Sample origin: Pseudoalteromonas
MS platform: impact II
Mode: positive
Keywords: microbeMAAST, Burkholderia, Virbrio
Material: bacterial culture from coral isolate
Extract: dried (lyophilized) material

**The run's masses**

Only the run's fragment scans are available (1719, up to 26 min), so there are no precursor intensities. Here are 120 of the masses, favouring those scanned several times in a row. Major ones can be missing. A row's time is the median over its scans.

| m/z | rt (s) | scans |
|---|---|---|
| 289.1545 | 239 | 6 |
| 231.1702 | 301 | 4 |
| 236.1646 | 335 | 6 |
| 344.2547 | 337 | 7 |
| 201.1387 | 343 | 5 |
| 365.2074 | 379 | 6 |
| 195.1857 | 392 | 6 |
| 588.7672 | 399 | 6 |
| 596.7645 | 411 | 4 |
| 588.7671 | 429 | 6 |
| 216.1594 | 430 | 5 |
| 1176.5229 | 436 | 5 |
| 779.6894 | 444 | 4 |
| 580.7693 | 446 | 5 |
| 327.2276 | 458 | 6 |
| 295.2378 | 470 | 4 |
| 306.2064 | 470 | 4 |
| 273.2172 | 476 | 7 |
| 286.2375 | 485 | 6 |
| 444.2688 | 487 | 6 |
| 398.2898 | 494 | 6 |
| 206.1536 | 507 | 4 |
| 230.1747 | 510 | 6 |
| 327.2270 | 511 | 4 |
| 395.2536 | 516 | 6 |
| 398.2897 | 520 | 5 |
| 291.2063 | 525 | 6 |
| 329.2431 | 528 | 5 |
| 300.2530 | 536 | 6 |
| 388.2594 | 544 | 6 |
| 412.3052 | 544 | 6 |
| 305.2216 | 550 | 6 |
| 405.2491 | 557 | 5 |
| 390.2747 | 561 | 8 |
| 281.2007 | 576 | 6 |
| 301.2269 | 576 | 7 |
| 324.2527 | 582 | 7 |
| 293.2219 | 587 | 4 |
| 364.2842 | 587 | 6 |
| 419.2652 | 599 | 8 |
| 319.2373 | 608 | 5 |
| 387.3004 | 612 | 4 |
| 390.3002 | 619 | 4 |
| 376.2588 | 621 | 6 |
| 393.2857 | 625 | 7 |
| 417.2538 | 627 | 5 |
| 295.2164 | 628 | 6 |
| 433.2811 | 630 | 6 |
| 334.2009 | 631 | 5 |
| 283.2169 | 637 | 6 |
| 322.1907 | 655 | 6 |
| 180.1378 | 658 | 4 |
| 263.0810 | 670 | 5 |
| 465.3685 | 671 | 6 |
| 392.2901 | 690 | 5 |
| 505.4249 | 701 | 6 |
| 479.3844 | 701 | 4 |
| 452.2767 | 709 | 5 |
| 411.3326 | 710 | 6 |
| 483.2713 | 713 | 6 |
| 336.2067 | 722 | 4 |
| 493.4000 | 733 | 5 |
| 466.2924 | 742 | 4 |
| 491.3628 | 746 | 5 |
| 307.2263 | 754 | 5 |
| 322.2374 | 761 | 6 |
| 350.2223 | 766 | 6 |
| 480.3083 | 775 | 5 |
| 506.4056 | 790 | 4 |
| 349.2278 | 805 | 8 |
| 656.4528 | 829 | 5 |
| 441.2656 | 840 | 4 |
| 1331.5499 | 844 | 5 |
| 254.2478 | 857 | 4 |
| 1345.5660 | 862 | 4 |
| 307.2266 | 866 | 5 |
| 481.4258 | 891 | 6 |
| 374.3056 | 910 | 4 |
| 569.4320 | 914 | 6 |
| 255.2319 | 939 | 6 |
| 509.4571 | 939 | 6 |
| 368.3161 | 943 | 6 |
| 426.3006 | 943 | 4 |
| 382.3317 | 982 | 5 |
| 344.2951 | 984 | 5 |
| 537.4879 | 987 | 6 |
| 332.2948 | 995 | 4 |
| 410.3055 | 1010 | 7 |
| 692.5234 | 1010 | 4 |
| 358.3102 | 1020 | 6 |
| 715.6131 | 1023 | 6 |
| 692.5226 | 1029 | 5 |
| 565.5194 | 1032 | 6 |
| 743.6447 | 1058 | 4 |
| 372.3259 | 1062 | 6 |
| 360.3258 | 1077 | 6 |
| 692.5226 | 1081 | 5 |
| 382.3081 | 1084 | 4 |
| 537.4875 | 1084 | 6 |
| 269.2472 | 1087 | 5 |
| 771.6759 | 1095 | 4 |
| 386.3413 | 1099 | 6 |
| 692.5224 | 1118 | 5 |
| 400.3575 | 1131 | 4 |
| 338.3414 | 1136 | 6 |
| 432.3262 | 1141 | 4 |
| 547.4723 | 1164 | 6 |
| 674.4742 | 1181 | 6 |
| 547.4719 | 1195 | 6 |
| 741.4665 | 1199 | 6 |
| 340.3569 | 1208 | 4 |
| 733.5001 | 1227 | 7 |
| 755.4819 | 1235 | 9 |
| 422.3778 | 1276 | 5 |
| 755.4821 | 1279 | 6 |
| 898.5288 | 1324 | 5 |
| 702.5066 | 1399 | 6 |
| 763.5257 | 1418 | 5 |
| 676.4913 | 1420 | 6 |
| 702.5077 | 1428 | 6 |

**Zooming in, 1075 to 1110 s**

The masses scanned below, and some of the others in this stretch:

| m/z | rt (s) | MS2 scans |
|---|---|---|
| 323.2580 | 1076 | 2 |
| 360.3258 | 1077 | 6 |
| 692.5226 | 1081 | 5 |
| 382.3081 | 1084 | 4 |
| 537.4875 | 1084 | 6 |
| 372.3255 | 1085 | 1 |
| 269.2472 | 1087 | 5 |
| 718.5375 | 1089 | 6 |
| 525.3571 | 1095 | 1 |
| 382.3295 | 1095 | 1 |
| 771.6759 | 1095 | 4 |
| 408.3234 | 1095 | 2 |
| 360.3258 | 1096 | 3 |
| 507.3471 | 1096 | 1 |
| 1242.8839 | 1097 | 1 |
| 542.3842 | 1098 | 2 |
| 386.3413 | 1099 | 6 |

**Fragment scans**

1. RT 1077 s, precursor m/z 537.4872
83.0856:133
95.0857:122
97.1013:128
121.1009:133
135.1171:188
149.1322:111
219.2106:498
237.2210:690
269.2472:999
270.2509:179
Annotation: Fragments: 269.2472 C17H33O2+, 237.2210 C16H29O+, 219.2106 C16H27+. Ion formula C34H65O4+; adduct and structure open. Likely class: Fatty Acyls.

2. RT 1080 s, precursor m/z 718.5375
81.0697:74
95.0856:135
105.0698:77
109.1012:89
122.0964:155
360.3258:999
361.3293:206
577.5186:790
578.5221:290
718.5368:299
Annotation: Peaks explained: 577.5186 C37H69O4+, 360.3258 C24H42NO+, 122.0964 C8H12N+, 95.0856 C7H11+. phosphatidylethanolamine; PE 34:1; C39H76NO8P; [M+H]+.

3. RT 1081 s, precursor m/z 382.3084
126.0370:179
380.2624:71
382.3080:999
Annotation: Ion formula C24H41NNaO+; adduct and structure open. Another ion of the same compound would help confirm this.

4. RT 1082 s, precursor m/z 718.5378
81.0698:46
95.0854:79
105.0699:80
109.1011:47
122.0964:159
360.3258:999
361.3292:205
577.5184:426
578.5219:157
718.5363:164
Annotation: Assigned ions: 577.5184 C37H69O4+, 360.3258 C24H42NO+. Lipid: PE 34:1 (C39H76NO8P, [M+H]+).

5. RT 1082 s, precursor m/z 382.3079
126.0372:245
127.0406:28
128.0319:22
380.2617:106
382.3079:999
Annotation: Best ion formula, uncertain: C26H40NO+. This scan alone may not settle the call.

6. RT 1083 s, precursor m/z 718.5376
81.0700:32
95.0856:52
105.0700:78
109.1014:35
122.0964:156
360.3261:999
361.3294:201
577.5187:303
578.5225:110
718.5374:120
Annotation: Peaks explained: 577.5187 C37H69O4+, 360.3261 C24H42NO+, 122.0964 C8H12N+, 105.0700 C8H9+. Level 3: PE 34:1 | C39H76NO8P | [M+H]+.

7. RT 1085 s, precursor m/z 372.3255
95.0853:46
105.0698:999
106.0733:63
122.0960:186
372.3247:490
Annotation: Fragments: 122.0960 C8H12N+, 105.0698 C8H9+, 95.0853 C7H11+. C25H42NO+; most likely C25H41NO as [M+H]+. No structure assigned. Likely class: Benzene and substituted derivatives.

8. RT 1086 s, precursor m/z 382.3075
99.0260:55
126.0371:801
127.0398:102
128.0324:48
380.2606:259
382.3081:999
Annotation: Ion formula C24H41NNaO+; adduct and structure open. Another ion of the same compound would help confirm this.

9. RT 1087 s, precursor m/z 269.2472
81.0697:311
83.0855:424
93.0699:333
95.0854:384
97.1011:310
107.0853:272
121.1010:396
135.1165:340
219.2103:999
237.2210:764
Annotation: Fragment formulas: 237.2210 C16H29O+, 219.2103 C16H27+. Ion formula C17H33O2+; adduct and structure open. Likely class: Fatty Acyls. May be an in-source fragment.

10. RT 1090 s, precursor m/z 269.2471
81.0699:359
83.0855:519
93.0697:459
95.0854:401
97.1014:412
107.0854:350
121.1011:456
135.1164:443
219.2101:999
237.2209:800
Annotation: Fragments: 237.2209 C16H29O+, 219.2101 C16H27+, 93.0697 C7H9+, 83.0855 C6H11+. Ion formula C17H33O2+; adduct and structure open. Likely class: Fatty Acyls. May be an in-source fragment.

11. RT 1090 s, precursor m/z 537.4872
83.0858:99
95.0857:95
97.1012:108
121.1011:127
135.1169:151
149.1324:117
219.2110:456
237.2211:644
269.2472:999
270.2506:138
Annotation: Assigned ions: 269.2472 C17H33O2+, 237.2211 C16H29O+, 219.2110 C16H27+, 135.1169 C10H15+. Ion formula C34H65O4+; adduct and structure open. Likely class: Fatty Acyls.

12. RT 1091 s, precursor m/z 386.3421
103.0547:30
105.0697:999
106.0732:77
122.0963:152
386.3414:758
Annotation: Assigned product ions: 122.0963 C8H12N+, 105.0697 C8H9+. Ion formula C26H44NO+; adduct and structure open. May be an in-source fragment.

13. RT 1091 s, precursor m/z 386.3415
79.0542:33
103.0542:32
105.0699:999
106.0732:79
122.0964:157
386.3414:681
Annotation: Assigned ions: 122.0964 C8H12N+, 105.0699 C8H9+. Ion formula C26H44NO+; adduct and structure open. May be an in-source fragment.

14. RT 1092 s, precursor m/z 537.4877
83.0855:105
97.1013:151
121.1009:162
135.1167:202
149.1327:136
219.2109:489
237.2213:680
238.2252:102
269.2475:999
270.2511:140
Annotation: Assigned ions: 269.2475 C17H33O2+, 237.2213 C16H29O+, 219.2109 C16H27+, 135.1167 C10H15+. Ion formula C34H65O4+; adduct and structure open. Likely class: Fatty Acyls.

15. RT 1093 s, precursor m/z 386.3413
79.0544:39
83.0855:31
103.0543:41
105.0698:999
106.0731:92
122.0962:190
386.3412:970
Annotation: Peaks explained: 122.0962 C8H12N+, 105.0698 C8H9+, 103.0543 C8H7+. Ion formula C26H44NO+; adduct and structure open. May be an in-source fragment.

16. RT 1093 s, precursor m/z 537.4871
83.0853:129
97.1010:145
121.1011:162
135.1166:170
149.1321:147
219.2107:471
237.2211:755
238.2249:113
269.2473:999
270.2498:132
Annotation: Peaks explained: 269.2473 C17H33O2+, 237.2211 C16H29O+, 219.2107 C16H27+, 149.1321 C11H17+, 135.1166 C10H15+, 121.1011 C9H13+. Ion formula C34H65O4+; adduct and structure open. Likely class: Fatty Acyls.

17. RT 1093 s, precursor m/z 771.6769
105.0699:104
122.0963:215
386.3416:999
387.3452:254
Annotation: Fragments: 386.3416 C26H44NO+, 122.0963 C8H12N+, 105.0699 C8H9+. Ion formula C52H87N2O2+; adduct and structure open.

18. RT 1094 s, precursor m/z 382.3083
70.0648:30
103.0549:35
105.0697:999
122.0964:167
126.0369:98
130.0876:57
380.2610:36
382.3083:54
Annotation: Assigned product ions: 122.0964 C8H12N+, 105.0697 C8H9+. C26H40NO+; most likely C26H39NO as [M+H]+. No structure assigned. Likely class: Fatty Acyls.

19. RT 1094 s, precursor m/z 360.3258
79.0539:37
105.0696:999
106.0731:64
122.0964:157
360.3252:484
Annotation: Assigned ions: 122.0964 C8H12N+, 105.0696 C8H9+. Ion formula C24H42NO+; adduct and structure open. Likely class: Fatty Acyls. May be an in-source fragment.

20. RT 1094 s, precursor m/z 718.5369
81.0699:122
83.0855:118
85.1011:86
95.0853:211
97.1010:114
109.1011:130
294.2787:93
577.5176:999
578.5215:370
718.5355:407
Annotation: Fragment formulas: 577.5176 C37H69O4+, 95.0853 C7H11+. Fragments are those of a phosphatidylethanolamine. Mass fits PE 34:1, C39H76NO8P, as [M+H]+.

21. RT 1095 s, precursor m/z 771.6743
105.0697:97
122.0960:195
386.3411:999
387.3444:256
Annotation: Ion formula C52H87N2O2+; adduct and structure open.

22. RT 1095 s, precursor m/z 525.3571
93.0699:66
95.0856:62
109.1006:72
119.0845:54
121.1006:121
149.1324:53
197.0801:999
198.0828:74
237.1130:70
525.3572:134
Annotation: Best ion formula, uncertain: C33H49O5+. Another ion of the same compound would help confirm this.

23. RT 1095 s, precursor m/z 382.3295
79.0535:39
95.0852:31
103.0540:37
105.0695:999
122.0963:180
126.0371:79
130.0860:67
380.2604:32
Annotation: Tentative formulas, best first: C23H44NO3+, score 0.53. Top candidate: [M+H]+ of C23H43NO3. Assuming C23H44NO3+: fragments: 130.0860 C6H12NO2+, 122.0963 C8H12N+, 105.0695 C8H9+.

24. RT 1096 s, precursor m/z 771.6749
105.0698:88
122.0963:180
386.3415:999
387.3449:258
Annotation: Fragments: 386.3415 C26H44NO+, 122.0963 C8H12N+, 105.0698 C8H9+. Ion formula C52H87N2O2+; adduct and structure open.

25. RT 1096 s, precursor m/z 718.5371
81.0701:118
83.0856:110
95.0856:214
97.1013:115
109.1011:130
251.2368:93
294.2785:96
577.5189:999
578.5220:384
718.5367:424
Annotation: Assigned ions: 577.5189 C37H69O4+, 95.0856 C7H11+. PE 34:1, C39H76NO8P, [M+H]+; phosphatidylethanolamine by its class-specific fragments. Only the total of carbons and double bonds is known.

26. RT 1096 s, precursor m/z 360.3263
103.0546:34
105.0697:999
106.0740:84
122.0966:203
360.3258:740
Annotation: Fragment formulas: 122.0966 C8H12N+, 105.0697 C8H9+. Ion formula C24H42NO+; adduct and structure open. Likely class: Fatty Acyls. May be an in-source fragment.

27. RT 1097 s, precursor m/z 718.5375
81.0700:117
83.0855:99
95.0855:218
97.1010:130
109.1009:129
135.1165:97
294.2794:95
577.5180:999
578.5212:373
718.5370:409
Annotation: Fragment formulas: 577.5180 C37H69O4+, 109.1009 C8H13+, 97.1010 C7H13+, 95.0855 C7H11+, 83.0855 C6H11+, 81.0700 C6H9+. Level 3: PE 34:1 | C39H76NO8P | [M+H]+.

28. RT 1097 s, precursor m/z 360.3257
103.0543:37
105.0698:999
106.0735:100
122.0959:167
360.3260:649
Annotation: Peaks explained: 122.0959 C8H12N+, 105.0698 C8H9+. [M+H]+ of C24H41NO; probably C16 0 N-Acyl 2-phenylethylamine, CCCCCCCCCCCCCCCC(=O)NCCc1ccccc1 or a near isomer. Likely class: Fatty Acyls.

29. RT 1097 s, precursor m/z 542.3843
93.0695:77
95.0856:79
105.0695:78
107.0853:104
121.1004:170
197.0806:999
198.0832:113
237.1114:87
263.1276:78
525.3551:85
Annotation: Best ion formula, uncertain: C33H52NO5+.

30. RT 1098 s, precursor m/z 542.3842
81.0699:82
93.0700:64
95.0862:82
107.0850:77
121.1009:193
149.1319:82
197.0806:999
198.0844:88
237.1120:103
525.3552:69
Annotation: Assigned ions: 237.1120 C13H17O4+, 197.0806 C10H13O4+, 121.1009 C9H13+, 81.0699 C6H9+. Best ion formula, uncertain: C33H52NO5+.

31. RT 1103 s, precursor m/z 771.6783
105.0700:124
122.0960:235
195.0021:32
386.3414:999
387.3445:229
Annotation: Assigned product ions: 386.3414 C26H44NO+, 122.0960 C8H12N+, 105.0700 C8H9+. Ion formula C52H87N2O2+; adduct and structure open.

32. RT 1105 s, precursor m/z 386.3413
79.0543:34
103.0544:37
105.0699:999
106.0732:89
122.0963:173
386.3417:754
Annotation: Assigned ions: 122.0963 C8H12N+, 105.0699 C8H9+. Ion formula C26H44NO+; adduct and structure open.

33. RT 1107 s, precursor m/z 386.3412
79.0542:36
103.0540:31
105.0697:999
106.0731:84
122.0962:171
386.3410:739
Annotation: Peaks explained: 122.0962 C8H12N+, 105.0697 C8H9+. Ion formula C26H44NO+; adduct and structure open.

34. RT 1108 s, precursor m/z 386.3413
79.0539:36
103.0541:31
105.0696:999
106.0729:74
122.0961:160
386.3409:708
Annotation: Fragment formulas: 122.0961 C8H12N+, 105.0696 C8H9+. A weak lead: FA 18:1 amide of phenethylamine, C26H43NO, [M+H]+.

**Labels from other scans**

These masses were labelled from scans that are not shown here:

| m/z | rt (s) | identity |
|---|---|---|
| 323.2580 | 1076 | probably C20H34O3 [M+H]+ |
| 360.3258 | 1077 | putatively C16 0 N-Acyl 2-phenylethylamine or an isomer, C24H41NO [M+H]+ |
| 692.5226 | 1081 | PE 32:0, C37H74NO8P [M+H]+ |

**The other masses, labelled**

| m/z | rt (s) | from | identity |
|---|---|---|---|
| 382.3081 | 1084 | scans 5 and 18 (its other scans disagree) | probably C26H39NO [M+H]+ |
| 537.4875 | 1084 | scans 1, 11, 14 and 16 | C34H65O4+ |
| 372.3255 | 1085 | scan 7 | probably C25H41NO [M+H]+ |
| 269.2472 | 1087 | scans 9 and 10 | C17H33O2+ |
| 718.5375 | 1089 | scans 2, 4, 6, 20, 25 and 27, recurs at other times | PE 34:1, C39H76NO8P [M+H]+ (perhaps background, or a peak's tail) |
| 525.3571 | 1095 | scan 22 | tentatively C33H49O5+ |
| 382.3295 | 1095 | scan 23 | unknown |
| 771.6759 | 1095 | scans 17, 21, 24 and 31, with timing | probably [2M+H]+ of the molecule that gives 386.3413 (tentatively FA 18:1 amide of phenethylamine) |
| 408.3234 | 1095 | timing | probably [M+Na]+ of the molecule that gives 386.3413 (tentatively FA 18:1 amide of phenethylamine) |
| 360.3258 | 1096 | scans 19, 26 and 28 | likely C16 0 N-Acyl 2-phenylethylamine or an isomer, C24H41NO [M+H]+ |
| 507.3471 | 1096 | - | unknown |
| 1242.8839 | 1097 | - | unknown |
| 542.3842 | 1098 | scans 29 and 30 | tentatively C33H52NO5+ |
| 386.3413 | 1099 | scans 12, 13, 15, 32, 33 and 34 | tentatively FA 18:1 amide of phenethylamine, C26H43NO [M+H]+ |

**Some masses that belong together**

- At 1099 s, 3 masses probably come from one molecule, tentatively FA 18:1 amide of phenethylamine (C26H43NO): 386.3413 [M+H]+, 408.3234 [M+Na]+ and 771.6759 [2M+H]+.